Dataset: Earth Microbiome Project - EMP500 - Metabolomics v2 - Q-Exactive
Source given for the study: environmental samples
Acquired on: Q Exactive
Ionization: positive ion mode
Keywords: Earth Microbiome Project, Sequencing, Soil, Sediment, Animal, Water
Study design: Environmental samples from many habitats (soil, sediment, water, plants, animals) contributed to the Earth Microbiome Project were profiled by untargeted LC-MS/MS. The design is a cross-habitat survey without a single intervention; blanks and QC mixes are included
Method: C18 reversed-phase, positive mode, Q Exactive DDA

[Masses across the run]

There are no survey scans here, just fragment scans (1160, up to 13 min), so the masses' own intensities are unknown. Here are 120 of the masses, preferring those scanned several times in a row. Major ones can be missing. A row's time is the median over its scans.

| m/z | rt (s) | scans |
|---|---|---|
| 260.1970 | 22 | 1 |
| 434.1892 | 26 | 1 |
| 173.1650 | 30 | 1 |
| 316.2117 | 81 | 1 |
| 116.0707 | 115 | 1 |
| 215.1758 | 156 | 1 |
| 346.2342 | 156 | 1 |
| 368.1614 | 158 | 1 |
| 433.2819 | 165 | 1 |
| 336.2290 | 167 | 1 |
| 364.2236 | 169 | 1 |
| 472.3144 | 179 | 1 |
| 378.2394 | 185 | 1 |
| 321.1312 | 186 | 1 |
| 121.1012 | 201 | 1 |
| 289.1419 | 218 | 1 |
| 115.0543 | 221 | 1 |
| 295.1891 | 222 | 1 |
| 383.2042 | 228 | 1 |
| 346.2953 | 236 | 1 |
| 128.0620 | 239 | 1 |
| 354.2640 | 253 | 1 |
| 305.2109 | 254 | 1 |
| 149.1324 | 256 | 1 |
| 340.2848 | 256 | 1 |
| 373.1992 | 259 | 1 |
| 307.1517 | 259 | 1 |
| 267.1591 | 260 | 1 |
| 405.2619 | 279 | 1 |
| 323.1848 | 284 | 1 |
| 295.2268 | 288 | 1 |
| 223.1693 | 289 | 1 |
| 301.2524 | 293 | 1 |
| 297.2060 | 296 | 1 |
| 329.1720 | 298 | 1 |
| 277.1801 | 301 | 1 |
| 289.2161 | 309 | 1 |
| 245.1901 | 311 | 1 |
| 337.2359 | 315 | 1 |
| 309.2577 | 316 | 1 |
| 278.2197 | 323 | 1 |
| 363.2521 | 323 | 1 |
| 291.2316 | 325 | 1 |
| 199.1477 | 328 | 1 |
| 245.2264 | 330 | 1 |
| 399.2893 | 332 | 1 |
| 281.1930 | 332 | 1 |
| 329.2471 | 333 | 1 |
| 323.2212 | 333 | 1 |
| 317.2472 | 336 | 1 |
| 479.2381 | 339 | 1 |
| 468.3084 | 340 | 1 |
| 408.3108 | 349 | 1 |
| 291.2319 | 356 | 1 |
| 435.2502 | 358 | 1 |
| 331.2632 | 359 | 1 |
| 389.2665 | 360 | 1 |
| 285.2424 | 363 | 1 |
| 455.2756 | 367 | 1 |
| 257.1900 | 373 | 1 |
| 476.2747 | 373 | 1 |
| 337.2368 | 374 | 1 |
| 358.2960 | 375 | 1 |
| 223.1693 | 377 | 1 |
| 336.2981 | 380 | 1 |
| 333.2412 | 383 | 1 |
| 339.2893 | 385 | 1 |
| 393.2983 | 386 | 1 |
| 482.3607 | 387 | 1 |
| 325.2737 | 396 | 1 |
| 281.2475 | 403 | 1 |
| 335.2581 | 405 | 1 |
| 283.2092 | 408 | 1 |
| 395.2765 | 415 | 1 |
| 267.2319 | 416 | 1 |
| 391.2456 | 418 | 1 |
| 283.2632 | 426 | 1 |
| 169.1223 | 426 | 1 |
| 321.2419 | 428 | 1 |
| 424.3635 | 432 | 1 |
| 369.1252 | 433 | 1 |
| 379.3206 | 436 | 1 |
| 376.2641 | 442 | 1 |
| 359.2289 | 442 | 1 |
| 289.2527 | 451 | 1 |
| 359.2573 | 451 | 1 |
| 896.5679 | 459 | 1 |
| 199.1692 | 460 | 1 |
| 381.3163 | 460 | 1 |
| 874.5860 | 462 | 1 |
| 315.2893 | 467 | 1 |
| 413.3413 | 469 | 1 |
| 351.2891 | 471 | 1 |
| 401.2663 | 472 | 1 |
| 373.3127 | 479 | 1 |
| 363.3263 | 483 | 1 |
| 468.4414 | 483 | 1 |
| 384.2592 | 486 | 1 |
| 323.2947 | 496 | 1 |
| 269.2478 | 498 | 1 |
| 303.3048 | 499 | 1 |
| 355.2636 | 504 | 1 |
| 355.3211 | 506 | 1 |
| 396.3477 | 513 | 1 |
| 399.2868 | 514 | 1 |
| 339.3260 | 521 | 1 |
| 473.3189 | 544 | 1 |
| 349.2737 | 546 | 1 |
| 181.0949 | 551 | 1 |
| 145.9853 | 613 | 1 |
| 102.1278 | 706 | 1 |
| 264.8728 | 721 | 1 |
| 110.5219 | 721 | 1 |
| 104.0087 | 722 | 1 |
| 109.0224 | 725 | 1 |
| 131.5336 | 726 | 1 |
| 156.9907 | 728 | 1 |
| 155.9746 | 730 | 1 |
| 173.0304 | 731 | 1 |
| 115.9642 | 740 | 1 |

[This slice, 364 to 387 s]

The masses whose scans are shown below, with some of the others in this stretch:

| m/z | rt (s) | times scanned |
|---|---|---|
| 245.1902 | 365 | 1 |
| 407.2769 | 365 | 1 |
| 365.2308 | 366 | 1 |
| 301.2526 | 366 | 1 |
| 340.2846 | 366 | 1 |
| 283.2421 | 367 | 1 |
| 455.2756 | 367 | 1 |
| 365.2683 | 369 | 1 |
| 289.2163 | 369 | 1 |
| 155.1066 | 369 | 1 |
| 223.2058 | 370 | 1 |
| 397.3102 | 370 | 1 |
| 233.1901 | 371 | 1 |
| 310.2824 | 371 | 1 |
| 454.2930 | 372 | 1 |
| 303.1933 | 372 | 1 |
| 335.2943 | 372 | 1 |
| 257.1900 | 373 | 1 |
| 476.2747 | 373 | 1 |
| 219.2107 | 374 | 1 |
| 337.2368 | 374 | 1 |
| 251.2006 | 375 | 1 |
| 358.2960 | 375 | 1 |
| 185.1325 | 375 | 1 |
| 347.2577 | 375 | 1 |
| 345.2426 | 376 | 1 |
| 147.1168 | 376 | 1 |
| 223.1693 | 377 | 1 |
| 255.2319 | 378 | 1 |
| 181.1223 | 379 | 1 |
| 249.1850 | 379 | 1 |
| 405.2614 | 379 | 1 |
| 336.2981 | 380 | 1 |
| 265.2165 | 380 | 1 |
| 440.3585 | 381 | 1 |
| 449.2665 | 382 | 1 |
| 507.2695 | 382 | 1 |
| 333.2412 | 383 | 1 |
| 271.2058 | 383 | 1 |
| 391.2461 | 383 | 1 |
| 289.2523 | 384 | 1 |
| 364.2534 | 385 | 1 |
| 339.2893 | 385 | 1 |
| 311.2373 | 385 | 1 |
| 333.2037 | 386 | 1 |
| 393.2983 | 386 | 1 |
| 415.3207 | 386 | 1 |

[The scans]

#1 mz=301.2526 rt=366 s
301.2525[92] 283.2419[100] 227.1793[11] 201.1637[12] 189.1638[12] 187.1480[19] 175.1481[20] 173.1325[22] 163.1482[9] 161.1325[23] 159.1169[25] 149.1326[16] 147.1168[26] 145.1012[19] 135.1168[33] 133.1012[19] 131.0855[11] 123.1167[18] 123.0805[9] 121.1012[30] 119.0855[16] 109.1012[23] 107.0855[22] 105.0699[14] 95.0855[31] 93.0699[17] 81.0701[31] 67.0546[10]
Level 3: related to the [M+H-H2O]+ ion of Androsterone, CC12CCC3C(CCC4CC(O)CCC43C)C1CCC2=O, with +C2H4 (+28.0313 Da). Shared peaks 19, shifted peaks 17. Ion formula C21H33O+. The formula is firmer than the structure.
Peak formulas, by exact mass: 301.2525 = C21H33O+ precursor | 283.2419 = C21H31+ loss of H2O | 227.1793 = C17H23+ loss of C4H10O | 201.1637 = C15H21+ | 189.1638 = C14H21+ | 187.1480 = C14H19+ | 175.1481 = C13H19+ | 173.1325 = C13H17+ | 163.1482 = C12H19+ | 161.1325 = C12H17+ | 123.0805 = C8H11O+ | 119.0855 = C9H11+ | 109.1012 = C8H13+ | 107.0855 = C8H11+ | 105.0699 = C8H9+ | 95.0855 = C7H11+ | 93.0699 = C7H9+ | 81.0701 = C6H9+ | 67.0546 = C5H7+

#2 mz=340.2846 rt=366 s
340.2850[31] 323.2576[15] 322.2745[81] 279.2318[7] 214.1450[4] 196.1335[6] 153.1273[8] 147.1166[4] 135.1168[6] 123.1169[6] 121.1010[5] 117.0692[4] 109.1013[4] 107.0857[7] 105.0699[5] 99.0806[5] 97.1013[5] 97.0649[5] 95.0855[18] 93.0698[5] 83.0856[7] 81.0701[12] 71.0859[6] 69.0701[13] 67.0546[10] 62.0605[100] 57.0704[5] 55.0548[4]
Ion formula C20H38NO3+; adduct and structure open. Estimated probability 1.00.
Peak formulas, by exact mass: 340.2850 = C20H38NO3+ precursor | 323.2576 = C20H35O3+ loss of NH3 | 322.2745 = C20H36NO2+ loss of H2O | 279.2318 = C18H31O2+ loss of C2H7NO | 196.1335 = C11H18NO2+ | 153.1273 = C10H17O+ | 107.0857 = C8H11+ | 105.0699 = C8H9+ | 99.0806 = C6H11O+ | 97.1013 = C7H13+ | 97.0649 = C6H9O+ | 95.0855 = C7H11+ | 93.0698 = C7H9+ | 83.0856 = C6H11+ | 81.0701 = C6H9+ | 71.0859 = C5H11+ | 69.0701 = C5H9+ | 67.0546 = C5H7+ | 62.0605 = C2H8NO+ | 57.0704 = C4H9+ | 55.0548 = C4H7+

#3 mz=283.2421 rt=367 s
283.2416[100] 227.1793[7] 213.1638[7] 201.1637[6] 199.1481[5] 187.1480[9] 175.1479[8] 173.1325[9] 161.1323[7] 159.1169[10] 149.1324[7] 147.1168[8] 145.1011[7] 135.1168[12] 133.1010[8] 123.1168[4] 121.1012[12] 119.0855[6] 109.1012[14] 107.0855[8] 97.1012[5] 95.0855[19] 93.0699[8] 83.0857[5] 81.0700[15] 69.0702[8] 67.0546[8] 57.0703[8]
Ion formula C21H31+; adduct and structure open. Estimated probability 0.95.
Peak formulas, by exact mass: 283.2416 = C21H31+ precursor | 227.1793 = C17H23+ loss of C4H8 | 213.1638 = C16H21+ loss of C5H10 | 201.1637 = C15H21+ loss of C6H10 | 199.1481 = C15H19+ loss of C6H12 | 187.1480 = C14H19+ loss of C7H12 | 175.1479 = C13H19+ | 173.1325 = C13H17+ | 161.1323 = C12H17+ | 119.0855 = C9H11+ | 109.1012 = C8H13+ | 107.0855 = C8H11+ | 97.1012 = C7H13+ | 95.0855 = C7H11+ | 93.0699 = C7H9+ | 83.0857 = C6H11+ | 81.0700 = C6H9+ | 69.0702 = C5H9+ | 67.0546 = C5H7+ | 57.0703 = C4H9+

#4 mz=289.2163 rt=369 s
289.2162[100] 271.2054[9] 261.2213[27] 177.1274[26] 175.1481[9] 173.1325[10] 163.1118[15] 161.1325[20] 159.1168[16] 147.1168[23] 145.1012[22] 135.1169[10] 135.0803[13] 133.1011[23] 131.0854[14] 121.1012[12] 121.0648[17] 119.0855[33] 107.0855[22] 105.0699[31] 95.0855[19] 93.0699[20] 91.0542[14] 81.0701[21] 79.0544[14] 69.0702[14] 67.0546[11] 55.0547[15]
Ion formula C19H29O2+; adduct and structure open. Estimated probability 1.00.
Peak formulas, by exact mass: 289.2162 = C19H29O2+ precursor | 271.2054 = C19H27O+ loss of H2O | 261.2213 = C18H29O+ loss of CO | 177.1274 = C12H17O+ | 175.1481 = C13H19+ | 173.1325 = C13H17+ | 163.1118 = C11H15O+ | 161.1325 = C12H17+ | 135.0803 = C9H11O+ | 121.0648 = C8H9O+ | 119.0855 = C9H11+ | 107.0855 = C8H11+ | 105.0699 = C8H9+ | 95.0855 = C7H11+ | 93.0699 = C7H9+ | 91.0542 = C7H7+ | 81.0701 = C6H9+ | 79.0544 = C6H7+ | 69.0702 = C5H9+ | 67.0546 = C5H7+ | 55.0547 = C4H7+

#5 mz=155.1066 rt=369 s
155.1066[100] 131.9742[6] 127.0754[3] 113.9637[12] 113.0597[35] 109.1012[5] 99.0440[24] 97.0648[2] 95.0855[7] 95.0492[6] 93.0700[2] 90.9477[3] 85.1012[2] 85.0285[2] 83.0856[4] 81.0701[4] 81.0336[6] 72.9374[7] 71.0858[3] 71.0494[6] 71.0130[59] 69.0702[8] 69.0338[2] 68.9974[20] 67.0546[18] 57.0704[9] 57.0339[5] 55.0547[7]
Ion formula C9H15O2+; adduct and structure open. Estimated probability 0.99.
Peak formulas, by exact mass: 155.1066 = C9H15O2+ precursor | 127.0754 = C7H11O2+ loss of C2H4 | 113.0597 = C6H9O2+ loss of C3H6 | 109.1012 = C8H13+ loss of CH2O2 | 99.0440 = C5H7O2+ loss of C4H8 | 95.0855 = C7H11+ loss of C2H4O2 | 95.0492 = C6H7O+ loss of C3H8O | 85.0285 = C4H5O2+ loss of C5H10 | 83.0856 = C6H11+ loss of C3H4O2 | 81.0701 = C6H9+ loss of C3H6O2 | 81.0336 = C5H5O+ loss of C4H10O | 71.0858 = C5H11+ loss of C4H4O2 | 71.0494 = C4H7O+ loss of C5H8O | 71.0130 = C3H3O2+ loss of C6H12 | 69.0702 = C5H9+ loss of C4H6O2 | 68.9974 = C3HO2+ loss of C6H14 | 67.0546 = C5H7+ loss of C4H8O2 | 57.0704 = C4H9+ loss of C5H6O2 | 57.0339 = C3H5O+ loss of C6H10O | 55.0547 = C4H7+

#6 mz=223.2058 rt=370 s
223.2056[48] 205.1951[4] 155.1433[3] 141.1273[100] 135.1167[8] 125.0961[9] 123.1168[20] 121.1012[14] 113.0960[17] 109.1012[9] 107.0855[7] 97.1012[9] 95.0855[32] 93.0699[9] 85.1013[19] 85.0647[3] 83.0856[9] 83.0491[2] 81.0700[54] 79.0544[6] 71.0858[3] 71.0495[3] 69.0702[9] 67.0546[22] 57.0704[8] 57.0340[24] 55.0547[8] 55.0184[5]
Ion formula C15H27O+; adduct and structure open. Estimated probability 1.00.
Peak formulas, by exact mass: 223.2056 = C15H27O+ precursor | 205.1951 = C15H25+ loss of H2O | 141.1273 = C9H17O+ loss of C6H10 | 125.0961 = C8H13O+ loss of C7H14 | 113.0960 = C7H13O+ | 109.1012 = C8H13+ | 107.0855 = C8H11+ | 97.1012 = C7H13+ | 95.0855 = C7H11+ | 93.0699 = C7H9+ | 85.1013 = C6H13+ | 83.0856 = C6H11+ | 81.0700 = C6H9+ | 79.0544 = C6H7+ | 69.0702 = C5H9+ | 67.0546 = C5H7+ | 57.0704 = C4H9+ | 57.0340 = C3H5O+ | 55.0547 = C4H7+ | 55.0184 = C3H3O+

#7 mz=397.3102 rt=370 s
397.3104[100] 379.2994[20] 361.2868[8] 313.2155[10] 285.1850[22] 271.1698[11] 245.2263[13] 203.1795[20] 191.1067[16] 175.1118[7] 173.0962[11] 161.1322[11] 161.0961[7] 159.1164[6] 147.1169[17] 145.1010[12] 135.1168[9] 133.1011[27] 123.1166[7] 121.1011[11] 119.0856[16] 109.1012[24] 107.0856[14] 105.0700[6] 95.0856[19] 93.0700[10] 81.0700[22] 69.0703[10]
Ion formula C27H41O2+; adduct and structure open. Estimated probability 0.99. Likely class: Steroids and steroid derivatives.
Peak formulas, by exact mass: 397.3104 = C27H41O2+ precursor | 379.2994 = C27H39O+ loss of H2O | 313.2155 = C21H29O2+ loss of C6H12 | 285.1850 = C19H25O2+ | 271.1698 = C18H23O2+ | 245.2263 = C18H29+ | 203.1795 = C15H23+ | 191.1067 = C12H15O2+ | 175.1118 = C12H15O+ | 173.0962 = C12H13O+ | 161.1322 = C12H17+ | 161.0961 = C11H13O+ | 119.0856 = C9H11+ | 109.1012 = C8H13+ | 107.0856 = C8H11+ | 105.0700 = C8H9+ | 95.0856 = C7H11+ | 93.0700 = C7H9+ | 81.0700 = C6H9+ | 69.0703 = C5H9+

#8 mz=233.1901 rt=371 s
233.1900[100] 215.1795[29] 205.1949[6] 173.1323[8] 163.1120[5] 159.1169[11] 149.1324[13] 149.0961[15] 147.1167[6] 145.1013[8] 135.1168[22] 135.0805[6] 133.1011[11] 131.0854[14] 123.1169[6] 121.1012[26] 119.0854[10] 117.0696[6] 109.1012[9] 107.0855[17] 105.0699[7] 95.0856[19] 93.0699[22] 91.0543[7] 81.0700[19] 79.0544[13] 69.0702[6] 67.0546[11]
Ion formula C16H25O+; adduct and structure open. Estimated probability 1.00.
Peak formulas, by exact mass: 233.1900 = C16H25O+ precursor | 215.1795 = C16H23+ loss of H2O | 205.1949 = C15H25+ loss of CO | 173.1323 = C13H17+ loss of C3H8O | 163.1120 = C11H15O+ loss of C5H10 | 149.0961 = C10H13O+ loss of C6H12 | 135.0805 = C9H11O+ loss of C7H14 | 119.0854 = C9H11+ | 117.0696 = C9H9+ | 109.1012 = C8H13+ | 107.0855 = C8H11+ | 105.0699 = C8H9+ | 95.0856 = C7H11+ | 93.0699 = C7H9+ | 91.0543 = C7H7+ | 81.0700 = C6H9+ | 79.0544 = C6H7+ | 69.0702 = C5H9+ | 67.0546 = C5H7+

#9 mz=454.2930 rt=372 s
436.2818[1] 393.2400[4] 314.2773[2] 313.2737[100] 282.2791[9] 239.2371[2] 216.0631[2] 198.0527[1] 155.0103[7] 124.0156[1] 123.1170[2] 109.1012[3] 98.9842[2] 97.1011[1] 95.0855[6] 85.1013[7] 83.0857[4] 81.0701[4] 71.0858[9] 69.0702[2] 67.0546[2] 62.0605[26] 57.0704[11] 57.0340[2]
[M+H]+ of LPE 16:0, C21H44NO7P (rule-based lipid annotation).
Peak formulas, by exact mass: 313.2737 = C19H37O3+ | 282.2791 = C18H36NO+ | 155.0103 = C3H8O5P+ | 95.0855 = C7H11+ | 85.1013 = C6H13+ | 71.0858 = C5H11+ | 62.0605 = C2H8NO+ | 57.0704 = C4H9+

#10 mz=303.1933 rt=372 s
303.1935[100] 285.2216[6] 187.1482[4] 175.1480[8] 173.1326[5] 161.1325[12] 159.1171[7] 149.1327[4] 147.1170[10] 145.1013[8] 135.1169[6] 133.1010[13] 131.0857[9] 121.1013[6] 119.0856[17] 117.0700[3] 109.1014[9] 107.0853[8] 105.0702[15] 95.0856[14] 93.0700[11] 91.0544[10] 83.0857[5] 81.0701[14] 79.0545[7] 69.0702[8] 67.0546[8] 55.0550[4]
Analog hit: FA 18:3 | [M+Na]+ | delta +1.9793 | +O -CH2. (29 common, 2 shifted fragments) That gives C17H28O3 ([M+Na]+). The formula is firmer than the structure.
Peak formulas, by exact mass: 303.1935 = C17H28NaO3+ precursor | 187.1482 = C14H19+ | 175.1480 = C13H19+ | 173.1326 = C13H17+ | 161.1325 = C12H17+ | 119.0856 = C9H11+ | 117.0700 = C9H9+ | 109.1014 = C8H13+ | 107.0853 = C8H11+ | 105.0702 = C8H9+ | 95.0856 = C7H11+ | 93.0700 = C7H9+ | 91.0544 = C7H7+ | 83.0857 = C6H11+ | 81.0701 = C6H9+ | 79.0545 = C6H7+ | 69.0702 = C5H9+ | 67.0546 = C5H7+ | 55.0550 = C4H7+

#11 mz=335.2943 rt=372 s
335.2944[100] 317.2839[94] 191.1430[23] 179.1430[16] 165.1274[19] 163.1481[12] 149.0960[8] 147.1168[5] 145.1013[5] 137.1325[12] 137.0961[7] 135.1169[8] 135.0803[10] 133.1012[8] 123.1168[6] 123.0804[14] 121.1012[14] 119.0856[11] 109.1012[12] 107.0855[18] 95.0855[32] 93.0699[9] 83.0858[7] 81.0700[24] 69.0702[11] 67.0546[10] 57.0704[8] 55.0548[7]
Ion formula C22H39O2+; adduct and structure open. Estimated probability 0.95.
Peak formulas, by exact mass: 335.2944 = C22H39O2+ precursor | 317.2839 = C22H37O+ loss of H2O | 191.1430 = C13H19O+ | 179.1430 = C12H19O+ | 165.1274 = C11H17O+ | 163.1481 = C12H19+ | 149.0960 = C10H13O+ | 137.1325 = C10H17+ | 137.0961 = C9H13O+ | 135.0803 = C9H11O+ | 123.0804 = C8H11O+ | 119.0856 = C9H11+ | 109.1012 = C8H13+ | 107.0855 = C8H11+ | 95.0855 = C7H11+ | 93.0699 = C7H9+ | 83.0858 = C6H11+ | 81.0700 = C6H9+ | 69.0702 = C5H9+ | 67.0546 = C5H7+ | 57.0704 = C4H9+ | 55.0548 = C4H7+

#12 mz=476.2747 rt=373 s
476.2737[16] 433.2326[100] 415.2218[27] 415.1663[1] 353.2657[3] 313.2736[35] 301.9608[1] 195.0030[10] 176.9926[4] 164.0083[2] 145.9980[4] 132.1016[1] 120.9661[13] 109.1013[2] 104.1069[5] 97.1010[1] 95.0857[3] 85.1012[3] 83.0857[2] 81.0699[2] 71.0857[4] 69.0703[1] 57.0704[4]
Appears at about the same time as scan 9, and the two masses fit one molecule, C21H44NO7P, as [M+H]+ there and [M+Na]+ here. C21H44NO7P, seen as [M+Na]+: LPE 16:0. (lysophosphatidylethanolamine).
Peak formulas, by exact mass: 476.2737 = C21H44NNaO7P+ precursor | 433.2326 = C19H39NaO7P+ loss of C2H5N | 415.2218 = C19H37NaO6P+ loss of C2H7NO | 353.2657 = C19H38NaO4+ | 313.2736 = C19H37O3+ | 195.0030 = C3H9NaO6P+ | 176.9926 = C3H7NaO5P+ | 164.0083 = C2H8NNaO4P+ | 145.9980 = C2H6NNaO3P+ | 109.1013 = C8H13+ | 97.1010 = C7H13+ | 95.0857 = C7H11+ | 85.1012 = C6H13+ | 83.0857 = C6H11+ | 81.0699 = C6H9+ | 71.0857 = C5H11+ | 69.0703 = C5H9+ | 57.0704 = C4H9+

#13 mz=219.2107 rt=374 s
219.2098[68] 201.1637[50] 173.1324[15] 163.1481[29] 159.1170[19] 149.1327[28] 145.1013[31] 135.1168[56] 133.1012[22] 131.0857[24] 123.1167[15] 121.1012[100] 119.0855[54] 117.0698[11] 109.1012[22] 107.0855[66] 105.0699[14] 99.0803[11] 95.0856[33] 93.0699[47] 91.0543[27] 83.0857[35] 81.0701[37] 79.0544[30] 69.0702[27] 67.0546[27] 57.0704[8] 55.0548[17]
Ion formula C16H27+; adduct and structure open. Estimated probability 1.00.
Peak formulas, by exact mass: 219.2098 = C16H27+ precursor | 163.1481 = C12H19+ loss of C4H8 | 119.0855 = C9H11+ | 109.1012 = C8H13+ | 107.0855 = C8H11+ | 105.0699 = C8H9+ | 95.0856 = C7H11+ | 93.0699 = C7H9+ | 91.0543 = C7H7+ | 83.0857 = C6H11+ | 81.0701 = C6H9+ | 79.0544 = C6H7+ | 69.0702 = C5H9+ | 67.0546 = C5H7+ | 57.0704 = C4H9+ | 55.0548 = C4H7+

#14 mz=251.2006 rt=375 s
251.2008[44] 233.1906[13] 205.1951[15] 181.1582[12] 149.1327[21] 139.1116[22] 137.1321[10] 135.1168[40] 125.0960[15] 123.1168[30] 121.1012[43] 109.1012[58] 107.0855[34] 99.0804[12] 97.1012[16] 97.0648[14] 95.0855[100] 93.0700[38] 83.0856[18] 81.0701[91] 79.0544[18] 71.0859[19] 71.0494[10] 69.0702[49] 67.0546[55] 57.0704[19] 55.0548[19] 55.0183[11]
Ion formula C16H27O2+; adduct and structure open. Estimated probability 1.00.
Peak formulas, by exact mass: 251.2008 = C16H27O2+ precursor | 233.1906 = C16H25O+ loss of H2O | 205.1951 = C15H25+ loss of CH2O2 | 181.1582 = C12H21O+ loss of C4H6O | 139.1116 = C9H15O+ | 137.1321 = C10H17+ | 125.0960 = C8H13O+ | 109.1012 = C8H13+ | 107.0855 = C8H11+ | 99.0804 = C6H11O+ | 97.1012 = C7H13+ | 97.0648 = C6H9O+ | 95.0855 = C7H11+ | 93.0700 = C7H9+ | 83.0856 = C6H11+ | 81.0701 = C6H9+ | 79.0544 = C6H7+ | 71.0859 = C5H11+ | 71.0494 = C4H7O+ | 69.0702 = C5H9+ | 67.0546 = C5H7+ | 57.0704 = C4H9+ | 55.0548 = C4H7+ | 55.0183 = C3H3O+

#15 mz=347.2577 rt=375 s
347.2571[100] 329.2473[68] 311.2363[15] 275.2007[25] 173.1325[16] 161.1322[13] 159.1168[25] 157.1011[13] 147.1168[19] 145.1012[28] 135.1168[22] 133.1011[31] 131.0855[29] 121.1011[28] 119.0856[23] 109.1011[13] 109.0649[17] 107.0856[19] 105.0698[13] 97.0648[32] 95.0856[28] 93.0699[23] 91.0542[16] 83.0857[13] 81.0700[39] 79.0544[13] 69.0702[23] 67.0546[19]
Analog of Dihydrotestosterone (CC12CCC3C(CCC4CC(=O)CCC43C)C1CCC2O); mass difference +56.0262, +C3H4O. (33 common, 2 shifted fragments) Likely C22H34O3, observed as [M+H]+. The scaffold is a hypothesis.
Peak formulas, by exact mass: 347.2571 = C22H35O3+ precursor | 329.2473 = C22H33O2+ loss of H2O | 311.2363 = C22H31O+ loss of 2 H2O | 173.1325 = C13H17+ | 161.1322 = C12H17+ | 157.1011 = C12H13+ | 119.0856 = C9H11+ | 109.1011 = C8H13+ | 107.0856 = C8H11+ | 105.0698 = C8H9+ | 97.0648 = C6H9O+ | 95.0856 = C7H11+ | 93.0699 = C7H9+ | 91.0542 = C7H7+ | 83.0857 = C6H11+ | 81.0700 = C6H9+ | 79.0544 = C6H7+ | 69.0702 = C5H9+ | 67.0546 = C5H7+

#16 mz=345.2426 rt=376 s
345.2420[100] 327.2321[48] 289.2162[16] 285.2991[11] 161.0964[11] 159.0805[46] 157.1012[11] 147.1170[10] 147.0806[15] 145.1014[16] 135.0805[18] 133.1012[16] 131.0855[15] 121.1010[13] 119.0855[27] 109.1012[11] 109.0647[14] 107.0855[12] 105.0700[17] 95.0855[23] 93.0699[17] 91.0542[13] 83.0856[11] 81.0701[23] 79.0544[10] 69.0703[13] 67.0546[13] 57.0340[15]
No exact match. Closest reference: Prostaglandin A1, CCCCCC(O)C=CC1C=CC(=O)C1CCCCCCC(=O)O ([M+H-H2O]+ 319.2268), shifted by +26.0157 (+C2H2). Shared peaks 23, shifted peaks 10. That gives C22H33O3+. The formula is firmer than the structure.
Peak formulas, by exact mass: 345.2420 = C22H33O3+ precursor | 327.2321 = C22H31O2+ loss of H2O | 161.0964 = C11H13O+ | 159.0805 = C11H11O+ | 157.1012 = C12H13+ | 147.0806 = C10H11O+ | 135.0805 = C9H11O+ | 119.0855 = C9H11+ | 109.1012 = C8H13+ | 109.0647 = C7H9O+ | 107.0855 = C8H11+ | 105.0700 = C8H9+ | 95.0855 = C7H11+ | 93.0699 = C7H9+ | 91.0542 = C7H7+ | 83.0856 = C6H11+ | 81.0701 = C6H9+ | 79.0544 = C6H7+ | 69.0703 = C5H9+ | 67.0546 = C5H7+

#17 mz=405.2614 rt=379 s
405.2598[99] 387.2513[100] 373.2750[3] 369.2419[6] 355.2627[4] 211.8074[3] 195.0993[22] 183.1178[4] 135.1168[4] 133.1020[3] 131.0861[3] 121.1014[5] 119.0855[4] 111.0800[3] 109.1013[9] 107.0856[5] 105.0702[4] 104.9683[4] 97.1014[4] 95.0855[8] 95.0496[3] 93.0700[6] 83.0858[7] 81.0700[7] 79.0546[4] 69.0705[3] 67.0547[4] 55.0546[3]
Likely formula C22H38O5 ([M+Na]+, ion C22H38NaO5+). Estimated probability 0.90. Likely class: Fatty Acyls.
Peak formulas, by exact mass: 405.2598 = C22H38NaO5+ precursor | 387.2513 = C22H36NaO4+ loss of H2O | 195.0993 = C9H16NaO3+ | 119.0855 = C9H11+ | 109.1013 = C8H13+ | 107.0856 = C8H11+ | 95.0855 = C7H11+ | 93.0700 = C7H9+ | 83.0858 = C6H11+ | 81.0700 = C6H9+
Chance of each structure for C22H38O5 [M+Na]+: CCCCCCC=CC1C(CC=CCCC(O)(O)C(=O)O)CCC1COC: 0.07 | 15(R)-15-methyl Prostaglandin F2-alpha methyl ester, CCCCCC(C)(O)C=CC1C(O)CC(O)C1CC=CCCCC(=O)OC: 0.04 | CCCC(C)(C)CCC=CC1CCC(=O)C1CCCCCC(O)(O)C(=O)O: 0.04 | 16,16-dimethyl Prostaglandin E1, CCCCC(C)(C)C(O)C=CC1C(O)CC(=O)C1CCCCCCC(=O)O: 0.03 | none of these: 0.82

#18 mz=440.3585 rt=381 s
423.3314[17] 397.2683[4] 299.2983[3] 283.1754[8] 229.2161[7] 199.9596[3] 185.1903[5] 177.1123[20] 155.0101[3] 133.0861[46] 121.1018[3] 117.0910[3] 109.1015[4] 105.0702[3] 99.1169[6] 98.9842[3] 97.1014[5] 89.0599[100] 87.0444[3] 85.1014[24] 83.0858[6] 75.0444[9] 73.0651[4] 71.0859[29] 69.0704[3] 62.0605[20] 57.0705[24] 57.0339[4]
Ion formula C22H50NO7+; adduct and structure open. Estimated probability 1.00. Likely class: Organooxygen compounds.
Peak formulas, by exact mass: 423.3314 = C22H47O7+ loss of NH3 | 283.1754 = C12H27O7+ | 229.2161 = C14H29O2+ | 185.1903 = C12H25O+ | 177.1123 = C8H17O4+ | 99.1169 = C7H15+ | 97.1014 = C7H13+ | 89.0599 = C4H9O2+ | 85.1014 = C6H13+ | 83.0858 = C6H11+ | 75.0444 = C3H7O2+ | 71.0859 = C5H11+ | 57.0705 = C4H9+

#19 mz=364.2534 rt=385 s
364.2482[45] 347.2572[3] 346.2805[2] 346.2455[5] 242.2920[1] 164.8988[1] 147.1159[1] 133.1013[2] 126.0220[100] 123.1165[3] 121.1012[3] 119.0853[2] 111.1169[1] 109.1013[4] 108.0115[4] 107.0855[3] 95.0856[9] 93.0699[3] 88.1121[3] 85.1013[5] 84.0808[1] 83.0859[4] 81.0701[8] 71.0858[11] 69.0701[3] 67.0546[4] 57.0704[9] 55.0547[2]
[M+H]+ of C18H37NO4S; a weak lead is Tau-C16:0, CCCCCCCCCCCCCCCC(=O)NCCS(=O)(=O)O or something close to it. Estimated probability 0.63. Likely class: Fatty Acyls.
Peak formulas, by exact mass: 364.2482 = C18H38NO4S+ precursor | 126.0220 = C2H8NO3S+ | 109.1013 = C8H13+ | 95.0856 = C7H11+ | 85.1013 = C6H13+ | 83.0859 = C6H11+ | 81.0701 = C6H9+ | 71.0858 = C5H11+ | 67.0546 = C5H7+ | 57.0704 = C4H9+

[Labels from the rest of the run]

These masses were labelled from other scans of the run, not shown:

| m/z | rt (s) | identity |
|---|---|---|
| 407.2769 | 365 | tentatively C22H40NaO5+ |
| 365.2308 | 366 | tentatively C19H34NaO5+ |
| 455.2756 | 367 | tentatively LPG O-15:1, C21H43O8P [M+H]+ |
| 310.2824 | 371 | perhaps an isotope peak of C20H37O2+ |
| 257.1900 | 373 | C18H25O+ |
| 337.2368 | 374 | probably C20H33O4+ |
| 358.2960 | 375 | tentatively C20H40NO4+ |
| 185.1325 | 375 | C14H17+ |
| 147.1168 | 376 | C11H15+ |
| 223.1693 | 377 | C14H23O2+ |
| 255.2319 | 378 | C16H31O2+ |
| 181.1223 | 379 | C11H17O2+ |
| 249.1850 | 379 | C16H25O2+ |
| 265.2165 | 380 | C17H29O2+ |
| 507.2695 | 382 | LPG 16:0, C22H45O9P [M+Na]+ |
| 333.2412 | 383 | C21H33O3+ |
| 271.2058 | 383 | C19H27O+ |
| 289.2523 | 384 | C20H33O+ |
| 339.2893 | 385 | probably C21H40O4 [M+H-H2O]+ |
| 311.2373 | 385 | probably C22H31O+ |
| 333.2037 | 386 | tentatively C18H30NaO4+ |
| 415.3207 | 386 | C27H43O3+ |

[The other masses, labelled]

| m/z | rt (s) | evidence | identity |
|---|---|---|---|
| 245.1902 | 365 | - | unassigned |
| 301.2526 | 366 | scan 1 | C21H33O+ |
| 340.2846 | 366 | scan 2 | C20H38NO3+ |
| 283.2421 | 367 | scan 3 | C21H31+ |
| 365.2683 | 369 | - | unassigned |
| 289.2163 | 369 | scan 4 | C19H29O2+ |
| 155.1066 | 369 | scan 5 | C9H15O2+ |
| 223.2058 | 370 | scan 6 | C15H27O+ |
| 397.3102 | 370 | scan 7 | C27H41O2+ |
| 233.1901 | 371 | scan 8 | C16H25O+ |
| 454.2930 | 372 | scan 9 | LPE 16:0, C21H44NO7P [M+H]+ |
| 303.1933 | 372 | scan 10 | probably C17H28O3 [M+Na]+ |
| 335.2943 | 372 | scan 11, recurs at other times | C22H39O2+ (perhaps background, or a peak's tail) |
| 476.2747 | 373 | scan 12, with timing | probably [M+Na]+ of the molecule that gives 454.2930 (LPE 16:0) |
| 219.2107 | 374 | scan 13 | C16H27+ |
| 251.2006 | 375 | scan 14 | C16H27O2+ |
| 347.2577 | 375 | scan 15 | probably C22H34O3 [M+H]+ |
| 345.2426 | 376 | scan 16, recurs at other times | C22H33O3+ (perhaps background, or a peak's tail) |
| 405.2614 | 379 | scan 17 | probably C22H38O5 [M+Na]+ |
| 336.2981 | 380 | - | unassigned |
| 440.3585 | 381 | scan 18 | C22H50NO7+ |
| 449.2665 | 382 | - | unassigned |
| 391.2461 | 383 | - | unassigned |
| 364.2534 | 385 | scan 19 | tentatively Tau-C16:0 or an isomer, C18H37NO4S [M+H]+ |
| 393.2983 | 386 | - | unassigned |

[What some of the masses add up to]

- At 372 s, 2 masses probably come from one molecule, LPE 16:0 (C21H44NO7P): 454.2930 [M+H]+ and 476.2747 [M+Na]+.